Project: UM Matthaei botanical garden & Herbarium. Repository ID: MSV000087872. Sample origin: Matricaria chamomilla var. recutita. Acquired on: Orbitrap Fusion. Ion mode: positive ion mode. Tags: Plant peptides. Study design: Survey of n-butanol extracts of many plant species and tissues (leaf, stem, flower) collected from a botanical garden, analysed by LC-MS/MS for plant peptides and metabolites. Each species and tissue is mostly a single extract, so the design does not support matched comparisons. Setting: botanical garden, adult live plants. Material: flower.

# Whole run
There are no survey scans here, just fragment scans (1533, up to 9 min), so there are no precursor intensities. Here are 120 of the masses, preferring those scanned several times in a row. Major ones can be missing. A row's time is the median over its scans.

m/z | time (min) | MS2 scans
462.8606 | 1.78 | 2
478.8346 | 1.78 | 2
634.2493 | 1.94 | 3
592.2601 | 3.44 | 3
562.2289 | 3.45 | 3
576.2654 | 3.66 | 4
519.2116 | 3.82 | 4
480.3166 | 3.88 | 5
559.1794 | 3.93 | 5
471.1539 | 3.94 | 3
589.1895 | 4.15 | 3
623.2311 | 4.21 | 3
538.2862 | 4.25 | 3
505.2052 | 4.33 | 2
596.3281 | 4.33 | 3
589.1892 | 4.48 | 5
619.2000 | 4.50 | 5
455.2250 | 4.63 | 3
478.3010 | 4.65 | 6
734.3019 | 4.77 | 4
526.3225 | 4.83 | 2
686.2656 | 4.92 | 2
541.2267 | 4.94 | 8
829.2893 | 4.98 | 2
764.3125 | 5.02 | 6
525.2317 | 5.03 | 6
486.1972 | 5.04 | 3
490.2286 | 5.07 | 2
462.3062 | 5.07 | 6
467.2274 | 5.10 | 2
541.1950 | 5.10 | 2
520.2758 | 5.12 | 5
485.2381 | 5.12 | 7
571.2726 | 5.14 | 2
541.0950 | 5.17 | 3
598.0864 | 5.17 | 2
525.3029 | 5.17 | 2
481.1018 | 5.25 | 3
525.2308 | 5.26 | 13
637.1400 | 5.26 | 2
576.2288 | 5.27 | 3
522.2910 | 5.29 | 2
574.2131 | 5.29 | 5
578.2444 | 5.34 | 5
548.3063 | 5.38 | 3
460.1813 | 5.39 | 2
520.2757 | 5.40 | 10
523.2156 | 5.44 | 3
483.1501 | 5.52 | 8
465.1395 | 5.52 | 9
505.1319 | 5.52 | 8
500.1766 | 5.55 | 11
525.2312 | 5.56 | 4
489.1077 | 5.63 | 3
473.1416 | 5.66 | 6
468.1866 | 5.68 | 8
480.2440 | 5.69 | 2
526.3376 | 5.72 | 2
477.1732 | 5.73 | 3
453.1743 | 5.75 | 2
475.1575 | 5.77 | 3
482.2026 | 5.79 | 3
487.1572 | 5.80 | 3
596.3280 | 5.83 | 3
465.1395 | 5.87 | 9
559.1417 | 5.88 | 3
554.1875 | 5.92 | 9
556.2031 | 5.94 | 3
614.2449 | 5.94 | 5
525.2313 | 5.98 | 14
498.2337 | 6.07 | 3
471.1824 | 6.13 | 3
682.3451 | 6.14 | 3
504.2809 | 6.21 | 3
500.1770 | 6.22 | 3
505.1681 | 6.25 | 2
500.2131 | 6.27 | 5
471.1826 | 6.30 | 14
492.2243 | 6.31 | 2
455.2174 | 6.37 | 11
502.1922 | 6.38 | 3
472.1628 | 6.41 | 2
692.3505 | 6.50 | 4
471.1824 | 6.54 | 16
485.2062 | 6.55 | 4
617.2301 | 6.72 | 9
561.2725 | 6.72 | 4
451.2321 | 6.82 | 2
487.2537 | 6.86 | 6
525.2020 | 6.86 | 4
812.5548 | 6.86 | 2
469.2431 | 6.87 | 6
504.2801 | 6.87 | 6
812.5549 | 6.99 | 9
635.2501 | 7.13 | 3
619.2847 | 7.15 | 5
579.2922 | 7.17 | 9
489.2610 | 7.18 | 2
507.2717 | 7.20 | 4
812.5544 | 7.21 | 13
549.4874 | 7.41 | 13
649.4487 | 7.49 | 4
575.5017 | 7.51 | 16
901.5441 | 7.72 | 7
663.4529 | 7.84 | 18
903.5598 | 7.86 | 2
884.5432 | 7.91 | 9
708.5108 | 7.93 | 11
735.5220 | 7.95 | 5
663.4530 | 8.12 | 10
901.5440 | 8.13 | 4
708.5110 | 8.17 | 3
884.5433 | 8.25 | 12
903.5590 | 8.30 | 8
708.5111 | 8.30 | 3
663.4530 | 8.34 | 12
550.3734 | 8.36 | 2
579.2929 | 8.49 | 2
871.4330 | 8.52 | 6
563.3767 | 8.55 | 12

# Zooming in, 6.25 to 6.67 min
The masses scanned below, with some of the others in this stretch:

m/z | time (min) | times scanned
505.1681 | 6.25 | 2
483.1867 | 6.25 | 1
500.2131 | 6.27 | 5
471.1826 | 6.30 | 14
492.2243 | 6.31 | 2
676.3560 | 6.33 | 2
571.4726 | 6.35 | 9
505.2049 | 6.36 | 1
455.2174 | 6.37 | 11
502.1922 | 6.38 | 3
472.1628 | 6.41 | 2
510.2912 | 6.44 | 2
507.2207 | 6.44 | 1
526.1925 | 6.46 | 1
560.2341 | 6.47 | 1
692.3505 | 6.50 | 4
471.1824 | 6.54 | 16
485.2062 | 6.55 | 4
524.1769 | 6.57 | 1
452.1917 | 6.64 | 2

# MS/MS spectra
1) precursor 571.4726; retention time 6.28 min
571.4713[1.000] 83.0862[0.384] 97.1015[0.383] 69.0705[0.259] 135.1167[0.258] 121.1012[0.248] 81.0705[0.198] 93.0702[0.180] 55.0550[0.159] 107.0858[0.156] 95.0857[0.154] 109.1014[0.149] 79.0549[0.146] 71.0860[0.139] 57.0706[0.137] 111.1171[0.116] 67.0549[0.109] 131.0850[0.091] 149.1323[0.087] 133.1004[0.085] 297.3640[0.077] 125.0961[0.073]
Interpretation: Best ion formula, uncertain: C37H63O4+.
Assigned peaks: 55.0550 = C4H7+; 57.0706 = C4H9+; 67.0549 = C5H7+; 69.0705 = C5H9+; 71.0860 = C5H11+; 79.0549 = C6H7+; 81.0705 = C6H9+; 83.0862 = C6H11+; 93.0702 = C7H9+; 95.0857 = C7H11+; 97.1015 = C7H13+; 107.0858 = C8H11+; 109.1014 = C8H13+; 111.1171 = C8H15+; 121.1012 = C9H13+; 125.0961 = C8H13O+; 131.0850 = C10H11+; 133.1004 = C10H13+; 135.1167 = C10H15+; 149.1323 = C11H17+; 571.4713 = C37H63O4+ precursor

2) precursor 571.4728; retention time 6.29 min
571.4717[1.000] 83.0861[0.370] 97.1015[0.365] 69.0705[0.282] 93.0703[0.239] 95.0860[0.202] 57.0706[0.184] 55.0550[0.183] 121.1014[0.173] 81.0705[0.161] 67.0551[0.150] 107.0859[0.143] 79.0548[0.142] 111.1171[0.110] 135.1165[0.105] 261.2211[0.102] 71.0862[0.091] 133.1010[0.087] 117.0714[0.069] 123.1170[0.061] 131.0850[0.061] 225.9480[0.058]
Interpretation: Best ion formula, uncertain: C37H63O4+.
Assigned peaks: 55.0550 = C4H7+; 57.0706 = C4H9+; 67.0551 = C5H7+; 69.0705 = C5H9+; 71.0862 = C5H11+; 79.0548 = C6H7+; 81.0705 = C6H9+; 83.0861 = C6H11+; 93.0703 = C7H9+; 95.0860 = C7H11+; 97.1015 = C7H13+; 107.0859 = C8H11+; 111.1171 = C8H15+; 121.1014 = C9H13+; 123.1170 = C9H15+; 131.0850 = C10H11+; 133.1010 = C10H13+; 135.1165 = C10H15+; 261.2211 = C18H29O+; 571.4717 = C37H63O4+ precursor

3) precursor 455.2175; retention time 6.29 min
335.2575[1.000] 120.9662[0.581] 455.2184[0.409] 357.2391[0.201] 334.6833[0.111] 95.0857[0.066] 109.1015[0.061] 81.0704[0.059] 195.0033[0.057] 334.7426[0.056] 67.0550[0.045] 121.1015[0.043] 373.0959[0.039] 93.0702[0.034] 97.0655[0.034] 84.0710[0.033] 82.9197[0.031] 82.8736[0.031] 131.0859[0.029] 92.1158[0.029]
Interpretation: Ion C21H37NaO7P+, likely [M+Na]+ of C21H37O7P; structure open. Estimated probability 0.98.
Assigned peaks: 67.0550 = C5H7+; 81.0704 = C6H9+; 95.0857 = C7H11+; 109.1015 = C8H13+; 121.1015 = C9H13+; 195.0033 = C3H9NaO6P+; 335.2575 = C19H36NaO3+; 357.2391 = C21H34NaO3+ loss of H3PO4; 455.2184 = C21H37NaO7P+ precursor

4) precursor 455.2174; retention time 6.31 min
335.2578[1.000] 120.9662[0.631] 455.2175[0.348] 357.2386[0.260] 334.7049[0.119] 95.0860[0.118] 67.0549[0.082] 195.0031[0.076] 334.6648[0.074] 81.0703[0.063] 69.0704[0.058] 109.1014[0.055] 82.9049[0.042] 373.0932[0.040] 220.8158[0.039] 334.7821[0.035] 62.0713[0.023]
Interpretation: Ion C21H37NaO7P+, likely [M+Na]+ of C21H37O7P; structure open. Estimated probability 0.98.
Assigned peaks: 67.0549 = C5H7+; 69.0704 = C5H9+; 81.0703 = C6H9+; 95.0860 = C7H11+; 109.1014 = C8H13+; 195.0031 = C3H9NaO6P+; 335.2578 = C19H36NaO3+; 357.2386 = C21H34NaO3+ loss of H3PO4; 455.2175 = C21H37NaO7P+ precursor

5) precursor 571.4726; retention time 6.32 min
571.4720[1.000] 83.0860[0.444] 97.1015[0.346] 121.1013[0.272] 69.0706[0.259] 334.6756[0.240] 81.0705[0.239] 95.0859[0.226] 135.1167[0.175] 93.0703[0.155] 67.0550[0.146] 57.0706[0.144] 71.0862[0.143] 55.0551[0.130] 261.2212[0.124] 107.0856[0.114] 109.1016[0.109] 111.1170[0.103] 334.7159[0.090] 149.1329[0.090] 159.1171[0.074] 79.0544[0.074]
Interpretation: Best ion formula, uncertain: C37H63O4+.
Assigned peaks: 55.0551 = C4H7+; 57.0706 = C4H9+; 67.0550 = C5H7+; 69.0706 = C5H9+; 71.0862 = C5H11+; 79.0544 = C6H7+; 81.0705 = C6H9+; 83.0860 = C6H11+; 93.0703 = C7H9+; 95.0859 = C7H11+; 97.1015 = C7H13+; 107.0856 = C8H11+; 109.1016 = C8H13+; 111.1170 = C8H15+; 121.1013 = C9H13+; 135.1167 = C10H15+; 149.1329 = C11H17+; 159.1171 = C12H15+; 261.2212 = C18H29O+; 571.4720 = C37H63O4+ precursor

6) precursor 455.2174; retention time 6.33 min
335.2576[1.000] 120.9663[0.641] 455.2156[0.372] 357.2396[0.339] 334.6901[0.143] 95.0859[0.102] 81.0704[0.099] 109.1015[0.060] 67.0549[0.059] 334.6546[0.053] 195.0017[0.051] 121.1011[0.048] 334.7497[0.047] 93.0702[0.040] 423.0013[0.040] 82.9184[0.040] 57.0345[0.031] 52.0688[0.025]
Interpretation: Ion C21H37NaO7P+, likely [M+Na]+ of C21H37O7P; structure open. Estimated probability 0.99.
Assigned peaks: 67.0549 = C5H7+; 81.0704 = C6H9+; 93.0702 = C7H9+; 95.0859 = C7H11+; 109.1015 = C8H13+; 121.1011 = C9H13+; 335.2576 = C19H36NaO3+; 357.2396 = C21H34NaO3+ loss of H3PO4; 455.2156 = C21H37NaO7P+ precursor

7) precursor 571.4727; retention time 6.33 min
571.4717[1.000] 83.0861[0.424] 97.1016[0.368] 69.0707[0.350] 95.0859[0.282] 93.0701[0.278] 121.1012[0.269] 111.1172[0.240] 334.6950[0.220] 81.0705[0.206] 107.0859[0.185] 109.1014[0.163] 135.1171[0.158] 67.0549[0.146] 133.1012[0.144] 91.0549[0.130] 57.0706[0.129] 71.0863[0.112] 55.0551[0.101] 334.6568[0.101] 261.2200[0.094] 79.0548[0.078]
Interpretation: Best ion formula, uncertain: C37H63O4+.
Assigned peaks: 55.0551 = C4H7+; 57.0706 = C4H9+; 67.0549 = C5H7+; 69.0707 = C5H9+; 71.0863 = C5H11+; 79.0548 = C6H7+; 81.0705 = C6H9+; 83.0861 = C6H11+; 91.0549 = C7H7+; 93.0701 = C7H9+; 95.0859 = C7H11+; 97.1016 = C7H13+; 107.0859 = C8H11+; 109.1014 = C8H13+; 111.1172 = C8H15+; 121.1012 = C9H13+; 133.1012 = C10H13+; 135.1171 = C10H15+; 571.4717 = C37H63O4+ precursor

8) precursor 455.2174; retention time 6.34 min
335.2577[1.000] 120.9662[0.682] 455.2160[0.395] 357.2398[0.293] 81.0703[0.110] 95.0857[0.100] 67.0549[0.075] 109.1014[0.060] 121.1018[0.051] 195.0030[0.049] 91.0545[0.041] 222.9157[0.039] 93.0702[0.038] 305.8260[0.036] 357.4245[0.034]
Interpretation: Ion C21H37NaO7P+, likely [M+Na]+ of C21H37O7P; structure open. Estimated probability 0.99. Likely class: Glycerophospholipids.
Assigned peaks: 67.0549 = C5H7+; 81.0703 = C6H9+; 91.0545 = C7H7+; 95.0857 = C7H11+; 109.1014 = C8H13+; 121.1018 = C9H13+; 195.0030 = C3H9NaO6P+; 335.2577 = C19H36NaO3+; 357.2398 = C21H34NaO3+ loss of H3PO4; 455.2160 = C21H37NaO7P+ precursor

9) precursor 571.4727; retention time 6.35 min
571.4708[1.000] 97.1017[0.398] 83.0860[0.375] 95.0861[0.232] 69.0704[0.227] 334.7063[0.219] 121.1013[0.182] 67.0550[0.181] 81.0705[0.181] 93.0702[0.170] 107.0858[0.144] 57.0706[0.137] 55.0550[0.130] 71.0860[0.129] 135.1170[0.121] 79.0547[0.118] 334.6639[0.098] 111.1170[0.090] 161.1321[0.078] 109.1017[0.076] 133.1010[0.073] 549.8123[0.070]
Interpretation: Best ion formula, uncertain: C37H63O4+.
Assigned peaks: 55.0550 = C4H7+; 57.0706 = C4H9+; 67.0550 = C5H7+; 69.0704 = C5H9+; 71.0860 = C5H11+; 79.0547 = C6H7+; 81.0705 = C6H9+; 83.0860 = C6H11+; 93.0702 = C7H9+; 95.0861 = C7H11+; 97.1017 = C7H13+; 107.0858 = C8H11+; 109.1017 = C8H13+; 111.1170 = C8H15+; 121.1013 = C9H13+; 133.1010 = C10H13+; 135.1170 = C10H15+; 161.1321 = C12H17+; 571.4708 = C37H63O4+ precursor

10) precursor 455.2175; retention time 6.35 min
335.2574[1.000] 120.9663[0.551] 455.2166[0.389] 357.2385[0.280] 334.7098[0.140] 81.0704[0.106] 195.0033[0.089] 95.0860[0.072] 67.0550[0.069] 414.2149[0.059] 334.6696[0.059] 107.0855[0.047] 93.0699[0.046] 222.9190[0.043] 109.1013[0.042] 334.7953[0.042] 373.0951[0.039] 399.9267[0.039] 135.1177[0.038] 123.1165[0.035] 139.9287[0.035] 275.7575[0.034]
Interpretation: Ion C21H37NaO7P+, likely [M+Na]+ of C21H37O7P; structure open. Estimated probability 0.97.
Assigned peaks: 67.0550 = C5H7+; 81.0704 = C6H9+; 93.0699 = C7H9+; 95.0860 = C7H11+; 107.0855 = C8H11+; 109.1013 = C8H13+; 195.0033 = C3H9NaO6P+; 335.2574 = C19H36NaO3+; 455.2166 = C21H37NaO7P+ precursor

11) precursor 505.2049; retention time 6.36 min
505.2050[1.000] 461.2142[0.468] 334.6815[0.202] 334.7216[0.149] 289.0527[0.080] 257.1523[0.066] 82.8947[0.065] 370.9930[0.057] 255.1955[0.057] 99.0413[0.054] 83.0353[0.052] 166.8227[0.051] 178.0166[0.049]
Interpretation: Best ion formula, uncertain: C24H34NaO10+. Estimated probability 0.68.
Assigned peaks: 99.0413 = C3H8NaO2+; 255.1955 = C15H27O3+; 257.1523 = C15H22NaO2+; 289.0527 = C9H14NaO9+; 461.2142 = C23H34NaO8+ loss of CO2; 505.2050 = C24H34NaO10+ precursor

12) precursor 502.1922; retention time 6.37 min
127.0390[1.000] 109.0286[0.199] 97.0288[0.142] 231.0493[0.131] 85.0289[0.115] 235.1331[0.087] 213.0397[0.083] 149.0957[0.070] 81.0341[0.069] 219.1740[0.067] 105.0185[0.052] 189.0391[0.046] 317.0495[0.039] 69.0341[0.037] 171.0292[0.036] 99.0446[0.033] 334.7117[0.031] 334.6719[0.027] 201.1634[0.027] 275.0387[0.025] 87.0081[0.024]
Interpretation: Ion C22H32NO12+, likely [M+NH4]+ of C22H28O12; structure open. Estimated probability 0.97.
Assigned peaks: 81.0341 = C5H5O+; 85.0289 = C4H5O2+; 97.0288 = C5H5O2+; 105.0185 = C3H5O4+; 109.0286 = C6H5O2+; 127.0390 = C6H7O3+; 149.0957 = C10H13O+; 189.0391 = C7H9O6+; 213.0397 = C9H9O6+; 219.1740 = C15H23O+; 231.0493 = C9H11O7+; 235.1331 = C14H19O3+

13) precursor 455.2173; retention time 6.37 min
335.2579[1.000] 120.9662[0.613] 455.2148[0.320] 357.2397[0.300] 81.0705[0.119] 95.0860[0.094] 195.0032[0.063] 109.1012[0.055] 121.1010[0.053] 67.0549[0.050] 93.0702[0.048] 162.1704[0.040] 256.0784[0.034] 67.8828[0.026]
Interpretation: Ion formula C21H37NaO7P+; adduct and structure open.

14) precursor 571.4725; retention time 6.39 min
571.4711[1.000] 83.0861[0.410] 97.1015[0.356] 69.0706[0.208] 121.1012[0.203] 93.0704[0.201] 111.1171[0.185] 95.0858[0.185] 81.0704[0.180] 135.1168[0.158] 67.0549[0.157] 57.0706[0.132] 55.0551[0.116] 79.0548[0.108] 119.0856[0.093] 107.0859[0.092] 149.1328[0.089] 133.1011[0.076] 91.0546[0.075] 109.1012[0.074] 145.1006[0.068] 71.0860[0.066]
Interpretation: Best ion formula, uncertain: C37H63O4+.
Assigned peaks: 55.0551 = C4H7+; 57.0706 = C4H9+; 67.0549 = C5H7+; 69.0706 = C5H9+; 71.0860 = C5H11+; 79.0548 = C6H7+; 81.0704 = C6H9+; 83.0861 = C6H11+; 91.0546 = C7H7+; 93.0704 = C7H9+; 95.0858 = C7H11+; 97.1015 = C7H13+; 107.0859 = C8H11+; 109.1012 = C8H13+; 111.1171 = C8H15+; 119.0856 = C9H11+; 121.1012 = C9H13+; 133.1011 = C10H13+; 135.1168 = C10H15+; 145.1006 = C11H13+; 149.1328 = C11H17+; 571.4711 = C37H63O4+ precursor

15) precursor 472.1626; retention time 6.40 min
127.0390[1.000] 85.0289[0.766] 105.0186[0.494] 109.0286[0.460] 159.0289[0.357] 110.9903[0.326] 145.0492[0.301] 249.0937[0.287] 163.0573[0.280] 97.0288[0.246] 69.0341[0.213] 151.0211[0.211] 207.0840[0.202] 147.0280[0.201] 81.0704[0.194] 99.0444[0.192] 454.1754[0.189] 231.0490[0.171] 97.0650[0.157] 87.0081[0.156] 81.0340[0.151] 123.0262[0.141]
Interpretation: Candidate ion formulas, none certain: C21H30NO9S+, score 0.56. Under C21H30NO9S+: peaks explained: 249.0937 C14H17O2S+, 231.0490 C9H11O7+, 207.0840 C12H15OS+, 163.0573 C10H11S+, 159.0289 C6H7O5+, 151.0211 C8H7OS+, 147.0280 C5H7O5+, 145.0492 C6H9O4+, 127.0390 C6H7O3+, 123.0262 C7H7S+, 110.9903 C5H3OS+, 109.0286 C6H5O2+, 105.0186 C3H5O4+, 99.0444 C5H7O2+, 97.0650 C6H9O+, 97.0288 C5H5O2+, 87.0081 C3H3O3+, 85.0289 C4H5O2+, 81.0704 C6H9+, 81.0340 C5H5O+, 69.0341 C4H5O+.

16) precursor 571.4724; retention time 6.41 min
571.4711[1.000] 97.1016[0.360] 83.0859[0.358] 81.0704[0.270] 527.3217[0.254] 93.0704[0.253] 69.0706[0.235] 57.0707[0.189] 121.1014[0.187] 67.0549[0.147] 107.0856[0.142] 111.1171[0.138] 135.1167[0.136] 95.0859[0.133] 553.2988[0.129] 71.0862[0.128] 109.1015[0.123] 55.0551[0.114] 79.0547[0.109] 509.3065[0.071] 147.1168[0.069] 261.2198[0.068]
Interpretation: Best ion formula, uncertain: C37H63O4+.
Assigned peaks: 55.0551 = C4H7+; 57.0707 = C4H9+; 67.0549 = C5H7+; 69.0706 = C5H9+; 71.0862 = C5H11+; 79.0547 = C6H7+; 81.0704 = C6H9+; 83.0859 = C6H11+; 93.0704 = C7H9+; 95.0859 = C7H11+; 97.1016 = C7H13+; 107.0856 = C8H11+; 109.1015 = C8H13+; 111.1171 = C8H15+; 121.1014 = C9H13+; 135.1167 = C10H15+; 147.1168 = C11H15+; 571.4711 = C37H63O4+ precursor

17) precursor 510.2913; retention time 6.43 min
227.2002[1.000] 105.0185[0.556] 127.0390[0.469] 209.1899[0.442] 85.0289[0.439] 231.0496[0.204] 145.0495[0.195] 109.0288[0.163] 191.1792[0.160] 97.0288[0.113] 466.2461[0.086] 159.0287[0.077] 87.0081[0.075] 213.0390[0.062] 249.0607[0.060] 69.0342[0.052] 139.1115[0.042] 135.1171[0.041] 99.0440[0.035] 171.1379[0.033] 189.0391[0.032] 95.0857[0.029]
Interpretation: Best ion formula, uncertain: C23H44NO11+. Another ion of the same compound would help confirm this. Estimated probability 0.65.
Assigned peaks: 69.0342 = C4H5O+; 85.0289 = C4H5O2+; 87.0081 = C3H3O3+; 97.0288 = C5H5O2+; 105.0185 = C3H5O4+; 109.0288 = C6H5O2+; 127.0390 = C6H7O3+; 135.1171 = C10H15+; 139.1115 = C9H15O+; 145.0495 = C6H9O4+; 159.0287 = C6H7O5+; 191.1792 = C14H23+; 209.1899 = C14H25O+; 213.0390 = C9H9O6+; 227.2002 = C14H27O2+; 231.0496 = C9H11O7+; 249.0607 = C9H13O8+

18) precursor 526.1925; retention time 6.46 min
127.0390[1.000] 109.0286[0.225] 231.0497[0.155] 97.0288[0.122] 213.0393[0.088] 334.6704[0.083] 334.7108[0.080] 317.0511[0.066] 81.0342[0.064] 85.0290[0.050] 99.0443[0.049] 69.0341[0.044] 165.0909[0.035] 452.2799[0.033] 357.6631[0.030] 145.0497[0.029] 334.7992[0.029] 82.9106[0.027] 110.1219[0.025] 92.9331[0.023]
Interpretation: Ion C24H32NO12+, likely [M+NH4]+ of C24H28O12; structure open. Estimated probability 0.95.
Assigned peaks: 69.0341 = C4H5O+; 81.0342 = C5H5O+; 85.0290 = C4H5O2+; 97.0288 = C5H5O2+; 99.0443 = C5H7O2+; 109.0286 = C6H5O2+; 127.0390 = C6H7O3+; 213.0393 = C9H9O6+; 231.0497 = C9H11O7+; 317.0511 = C12H13O10+

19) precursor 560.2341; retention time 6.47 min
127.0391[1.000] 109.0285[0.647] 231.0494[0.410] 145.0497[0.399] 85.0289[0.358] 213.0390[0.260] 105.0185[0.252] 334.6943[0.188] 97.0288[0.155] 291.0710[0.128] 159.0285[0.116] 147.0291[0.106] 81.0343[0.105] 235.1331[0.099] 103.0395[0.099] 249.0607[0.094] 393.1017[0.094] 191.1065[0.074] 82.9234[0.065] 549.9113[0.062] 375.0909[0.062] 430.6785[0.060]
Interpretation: Ion C25H38NO13+, likely [M+NH4]+ of C25H34O13; structure open. Estimated probability 0.95.
Assigned peaks: 81.0343 = C5H5O+; 85.0289 = C4H5O2+; 97.0288 = C5H5O2+; 103.0395 = C4H7O3+; 105.0185 = C3H5O4+; 109.0285 = C6H5O2+; 127.0391 = C6H7O3+; 145.0497 = C6H9O4+; 147.0291 = C5H7O5+; 159.0285 = C6H7O5+; 191.1065 = C12H15O2+; 213.0390 = C9H9O6+; 231.0494 = C9H11O7+; 235.1331 = C14H19O3+; 249.0607 = C9H13O8+; 291.0710 = C11H15O9+; 375.0909 = C15H19O11+; 393.1017 = C15H21O12+

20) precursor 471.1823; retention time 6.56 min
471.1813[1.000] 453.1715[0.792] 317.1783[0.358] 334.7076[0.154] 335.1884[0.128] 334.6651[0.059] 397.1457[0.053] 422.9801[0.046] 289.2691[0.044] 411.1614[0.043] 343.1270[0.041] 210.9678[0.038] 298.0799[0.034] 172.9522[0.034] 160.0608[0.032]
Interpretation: Best ion formula, uncertain: C29H27O6+. May be an in-source fragment. Estimated probability 0.74.
Assigned peaks: 397.1457 = C26H21O4+ loss of C3H6O2; 411.1614 = C27H23O4+ loss of C2H4O2; 453.1715 = C29H25O5+ loss of H2O; 471.1813 = C29H27O6+ precursor

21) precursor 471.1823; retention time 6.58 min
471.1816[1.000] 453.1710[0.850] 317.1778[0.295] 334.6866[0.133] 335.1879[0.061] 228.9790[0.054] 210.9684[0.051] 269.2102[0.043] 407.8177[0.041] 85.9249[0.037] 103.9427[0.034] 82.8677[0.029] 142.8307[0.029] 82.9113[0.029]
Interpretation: Best ion formula, uncertain: C29H27O6+. May be an in-source fragment. Estimated probability 0.78.
Assigned peaks: 453.1710 = C29H25O5+ loss of H2O; 471.1816 = C29H27O6+ precursor

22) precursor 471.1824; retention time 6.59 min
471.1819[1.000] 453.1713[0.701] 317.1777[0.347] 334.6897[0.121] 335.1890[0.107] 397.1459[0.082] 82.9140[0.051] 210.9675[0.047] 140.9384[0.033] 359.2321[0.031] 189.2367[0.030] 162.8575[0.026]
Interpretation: Best ion formula, uncertain: C29H27O6+. May be an in-source fragment. Estimated probability 0.77.
Assigned peaks: 397.1459 = C26H21O4+ loss of C3H6O2; 453.1713 = C29H25O5+ loss of H2O; 471.1819 = C29H27O6+ precursor

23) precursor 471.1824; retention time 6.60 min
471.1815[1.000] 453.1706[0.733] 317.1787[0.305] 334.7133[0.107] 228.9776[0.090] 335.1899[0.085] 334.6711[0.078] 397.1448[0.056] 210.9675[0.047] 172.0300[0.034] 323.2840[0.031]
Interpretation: Best ion formula, uncertain: C29H27O6+. May be an in-source fragment. Estimated probability 0.79.
Assigned peaks: 397.1448 = C26H21O4+ loss of C3H6O2; 453.1706 = C29H25O5+ loss of H2O; 471.1815 = C29H27O6+ precursor

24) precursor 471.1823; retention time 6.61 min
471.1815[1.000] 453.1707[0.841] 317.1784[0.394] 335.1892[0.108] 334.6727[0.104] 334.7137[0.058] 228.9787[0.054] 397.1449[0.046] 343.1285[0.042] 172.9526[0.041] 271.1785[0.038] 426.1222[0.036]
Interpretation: Best ion formula, uncertain: C29H27O6+. May be an in-source fragment. Estimated probability 0.79.
Assigned peaks: 397.1449 = C26H21O4+ loss of C3H6O2; 453.1707 = C29H25O5+ loss of H2O; 471.1815 = C29H27O6+ precursor

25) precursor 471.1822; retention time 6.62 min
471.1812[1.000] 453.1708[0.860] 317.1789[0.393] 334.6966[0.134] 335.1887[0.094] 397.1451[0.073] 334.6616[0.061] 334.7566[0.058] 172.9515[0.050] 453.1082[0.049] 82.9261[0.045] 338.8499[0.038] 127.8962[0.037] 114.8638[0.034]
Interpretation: Best ion formula, uncertain: C29H27O6+. May be an in-source fragment. Estimated probability 0.75.
Assigned peaks: 397.1451 = C26H21O4+ loss of C3H6O2; 453.1708 = C29H25O5+ loss of H2O; 471.1812 = C29H27O6+ precursor

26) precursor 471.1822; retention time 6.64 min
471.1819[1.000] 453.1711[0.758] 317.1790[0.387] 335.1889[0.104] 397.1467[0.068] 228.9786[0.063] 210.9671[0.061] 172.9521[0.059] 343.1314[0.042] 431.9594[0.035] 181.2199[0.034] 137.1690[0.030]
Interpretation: Best ion formula, uncertain: C29H27O6+. May be an in-source fragment. Estimated probability 0.64.
Assigned peaks: 453.1711 = C29H25O5+ loss of H2O; 471.1819 = C29H27O6+ precursor

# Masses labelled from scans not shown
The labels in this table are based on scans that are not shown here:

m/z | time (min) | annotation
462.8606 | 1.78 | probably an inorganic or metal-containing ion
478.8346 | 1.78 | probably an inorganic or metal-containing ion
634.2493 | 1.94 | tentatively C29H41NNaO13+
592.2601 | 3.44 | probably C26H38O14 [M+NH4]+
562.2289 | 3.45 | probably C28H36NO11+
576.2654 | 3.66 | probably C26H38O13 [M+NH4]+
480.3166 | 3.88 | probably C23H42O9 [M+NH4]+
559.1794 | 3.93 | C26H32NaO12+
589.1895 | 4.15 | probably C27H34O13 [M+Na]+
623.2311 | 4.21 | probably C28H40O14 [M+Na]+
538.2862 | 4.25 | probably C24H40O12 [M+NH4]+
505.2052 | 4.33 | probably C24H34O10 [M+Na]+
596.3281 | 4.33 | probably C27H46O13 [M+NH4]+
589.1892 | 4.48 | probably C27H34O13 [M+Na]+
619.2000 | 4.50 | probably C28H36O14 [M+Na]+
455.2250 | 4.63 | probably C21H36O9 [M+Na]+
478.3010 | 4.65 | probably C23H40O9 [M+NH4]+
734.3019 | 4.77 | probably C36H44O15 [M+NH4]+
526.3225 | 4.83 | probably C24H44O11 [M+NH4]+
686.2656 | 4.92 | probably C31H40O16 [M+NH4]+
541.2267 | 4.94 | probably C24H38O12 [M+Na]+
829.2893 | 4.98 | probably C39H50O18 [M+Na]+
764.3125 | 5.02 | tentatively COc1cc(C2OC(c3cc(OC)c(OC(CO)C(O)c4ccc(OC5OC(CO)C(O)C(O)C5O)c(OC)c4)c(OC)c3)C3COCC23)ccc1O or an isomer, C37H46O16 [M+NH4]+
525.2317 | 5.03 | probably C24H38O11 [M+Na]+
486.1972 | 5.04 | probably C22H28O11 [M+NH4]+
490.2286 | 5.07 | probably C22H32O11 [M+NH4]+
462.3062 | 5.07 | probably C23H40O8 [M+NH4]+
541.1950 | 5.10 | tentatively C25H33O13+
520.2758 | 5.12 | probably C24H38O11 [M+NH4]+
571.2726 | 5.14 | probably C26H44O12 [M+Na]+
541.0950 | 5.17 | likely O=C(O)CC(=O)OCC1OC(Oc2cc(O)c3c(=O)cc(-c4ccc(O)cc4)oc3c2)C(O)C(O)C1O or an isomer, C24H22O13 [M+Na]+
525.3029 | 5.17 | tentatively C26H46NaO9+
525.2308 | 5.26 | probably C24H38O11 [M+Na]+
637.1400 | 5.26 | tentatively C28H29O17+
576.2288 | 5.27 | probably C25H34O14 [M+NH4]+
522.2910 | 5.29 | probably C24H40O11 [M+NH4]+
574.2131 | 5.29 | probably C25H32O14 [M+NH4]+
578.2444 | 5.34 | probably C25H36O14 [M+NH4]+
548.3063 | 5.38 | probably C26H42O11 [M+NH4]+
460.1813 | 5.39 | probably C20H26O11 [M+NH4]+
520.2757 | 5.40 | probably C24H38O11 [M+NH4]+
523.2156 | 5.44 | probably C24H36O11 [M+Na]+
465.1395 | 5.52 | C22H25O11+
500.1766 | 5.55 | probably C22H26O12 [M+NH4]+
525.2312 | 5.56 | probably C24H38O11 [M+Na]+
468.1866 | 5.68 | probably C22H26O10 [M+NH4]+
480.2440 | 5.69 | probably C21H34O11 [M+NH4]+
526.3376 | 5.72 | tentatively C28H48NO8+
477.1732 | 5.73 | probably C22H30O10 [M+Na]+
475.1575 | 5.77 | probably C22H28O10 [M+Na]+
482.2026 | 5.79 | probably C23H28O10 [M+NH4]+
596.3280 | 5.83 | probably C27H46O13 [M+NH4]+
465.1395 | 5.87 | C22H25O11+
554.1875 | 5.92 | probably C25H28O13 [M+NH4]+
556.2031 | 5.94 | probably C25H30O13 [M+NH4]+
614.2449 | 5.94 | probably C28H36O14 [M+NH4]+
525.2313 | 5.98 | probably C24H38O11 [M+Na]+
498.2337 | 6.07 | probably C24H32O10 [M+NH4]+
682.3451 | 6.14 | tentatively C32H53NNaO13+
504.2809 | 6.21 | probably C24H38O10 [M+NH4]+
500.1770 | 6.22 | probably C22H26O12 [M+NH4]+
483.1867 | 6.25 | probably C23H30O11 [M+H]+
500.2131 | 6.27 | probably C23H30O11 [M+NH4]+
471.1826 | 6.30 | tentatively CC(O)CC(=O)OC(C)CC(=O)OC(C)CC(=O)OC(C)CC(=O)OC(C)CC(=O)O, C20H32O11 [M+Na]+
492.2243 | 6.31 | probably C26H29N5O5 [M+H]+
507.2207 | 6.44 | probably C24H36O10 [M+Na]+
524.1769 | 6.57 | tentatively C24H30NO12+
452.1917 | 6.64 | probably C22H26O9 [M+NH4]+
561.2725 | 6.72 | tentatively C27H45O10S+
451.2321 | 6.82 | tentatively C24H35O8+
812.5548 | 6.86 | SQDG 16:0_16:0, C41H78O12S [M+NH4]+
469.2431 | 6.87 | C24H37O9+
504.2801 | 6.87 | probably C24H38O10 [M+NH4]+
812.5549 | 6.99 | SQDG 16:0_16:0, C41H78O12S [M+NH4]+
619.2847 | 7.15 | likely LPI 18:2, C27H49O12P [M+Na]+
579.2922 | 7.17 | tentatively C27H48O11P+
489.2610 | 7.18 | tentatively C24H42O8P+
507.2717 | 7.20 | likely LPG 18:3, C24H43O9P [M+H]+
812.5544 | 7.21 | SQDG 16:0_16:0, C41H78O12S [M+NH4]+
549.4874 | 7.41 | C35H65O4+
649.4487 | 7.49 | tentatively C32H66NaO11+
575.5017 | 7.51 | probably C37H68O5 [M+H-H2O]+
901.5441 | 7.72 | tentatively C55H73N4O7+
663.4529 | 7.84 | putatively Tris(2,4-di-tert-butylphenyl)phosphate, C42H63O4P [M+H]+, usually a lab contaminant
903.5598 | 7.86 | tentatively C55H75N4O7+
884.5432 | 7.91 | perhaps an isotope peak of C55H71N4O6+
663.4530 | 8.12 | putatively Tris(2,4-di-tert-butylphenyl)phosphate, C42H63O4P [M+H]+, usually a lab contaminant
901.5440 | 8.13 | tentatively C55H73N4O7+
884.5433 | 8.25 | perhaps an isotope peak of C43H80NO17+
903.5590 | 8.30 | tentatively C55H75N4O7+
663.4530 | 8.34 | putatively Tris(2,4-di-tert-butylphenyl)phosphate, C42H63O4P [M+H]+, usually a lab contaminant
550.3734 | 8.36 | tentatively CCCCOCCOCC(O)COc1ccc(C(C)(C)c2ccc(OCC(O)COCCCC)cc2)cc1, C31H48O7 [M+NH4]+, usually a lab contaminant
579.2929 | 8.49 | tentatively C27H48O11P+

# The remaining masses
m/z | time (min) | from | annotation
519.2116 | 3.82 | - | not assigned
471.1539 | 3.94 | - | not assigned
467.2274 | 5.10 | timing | probably [M+H-2H2O]+ of the molecule that gives 520.2758 (C24H38O11)
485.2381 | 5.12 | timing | probably [M+H-H2O]+ of the molecule that gives 520.2758 (C24H38O11)
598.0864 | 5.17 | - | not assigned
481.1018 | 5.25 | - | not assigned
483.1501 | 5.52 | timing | probably [M+H]+ of the molecule that gives 500.1766 (C22H26O12)
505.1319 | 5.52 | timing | probably [M+Na]+ of the molecule that gives 500.1766 (C22H26O12)
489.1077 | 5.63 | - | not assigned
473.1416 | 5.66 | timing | probably [M+Na]+ of the molecule that gives 468.1866 (C22H26O10)
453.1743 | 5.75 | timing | probably [M+H]+ of the molecule that gives 475.1575 (C22H28O10)
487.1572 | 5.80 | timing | probably [M+Na]+ of the molecule that gives 482.2026 (C23H28O10)
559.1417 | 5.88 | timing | probably [M+Na]+ of the molecule that gives 554.1875 (C25H28O13)
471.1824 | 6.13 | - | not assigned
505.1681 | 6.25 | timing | probably [M+Na]+ of the molecule that gives 483.1867 (C23H30O11)
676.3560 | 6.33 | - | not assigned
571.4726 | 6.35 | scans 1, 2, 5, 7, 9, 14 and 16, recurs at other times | tentatively C37H63O4+ (perhaps background, or a peak's tail)
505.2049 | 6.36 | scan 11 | tentatively C24H34NaO10+
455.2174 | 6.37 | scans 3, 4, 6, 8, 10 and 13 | probably C21H37O7P [M+Na]+
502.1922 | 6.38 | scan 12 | probably C22H28O12 [M+NH4]+
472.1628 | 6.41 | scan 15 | not assigned
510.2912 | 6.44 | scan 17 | tentatively C23H44NO11+
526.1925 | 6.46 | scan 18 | probably C24H28O12 [M+NH4]+
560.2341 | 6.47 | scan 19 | probably C25H34O13 [M+NH4]+
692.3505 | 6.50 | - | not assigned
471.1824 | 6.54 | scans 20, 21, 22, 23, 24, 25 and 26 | tentatively C29H27O6+
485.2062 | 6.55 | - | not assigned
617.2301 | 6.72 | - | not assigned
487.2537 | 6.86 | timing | probably [M+H]+ of the molecule that gives 504.2801 (C24H38O10)
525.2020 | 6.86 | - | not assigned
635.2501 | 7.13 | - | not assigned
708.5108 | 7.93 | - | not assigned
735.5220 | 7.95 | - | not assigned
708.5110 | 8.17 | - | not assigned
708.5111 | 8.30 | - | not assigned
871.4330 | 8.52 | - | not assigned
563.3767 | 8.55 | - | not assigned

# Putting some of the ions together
- At 5.12 min, 3 masses probably come from one molecule, C24H38O11: 520.2758 [M+NH4]+, 485.2381 [M+H-H2O]+ and 467.2274 [M+H-2H2O]+.
- At 5.55 min, 3 masses probably come from one molecule, C22H26O12: 500.1766 [M+NH4]+, 483.1501 [M+H]+ and 505.1319 [M+Na]+.
- At 5.68 min, 2 masses probably come from one molecule, C22H26O10: 468.1866 [M+NH4]+ and 473.1416 [M+Na]+.
- At 5.77 min, 2 masses probably come from one molecule, C22H28O10: 475.1575 [M+Na]+ and 453.1743 [M+H]+.
- At 5.79 min, 2 masses probably come from one molecule, C23H28O10: 482.2026 [M+NH4]+ and 487.1572 [M+Na]+.
- At 5.92 min, 2 masses probably come from one molecule, C25H28O13: 554.1875 [M+NH4]+ and 559.1417 [M+Na]+.
- At 6.25 min, 2 masses probably come from one molecule, C23H30O11: 483.1867 [M+H]+ and 505.1681 [M+Na]+.
- At 6.87 min, 2 masses probably come from one molecule, C24H38O10: 504.2801 [M+NH4]+ and 487.2537 [M+H]+.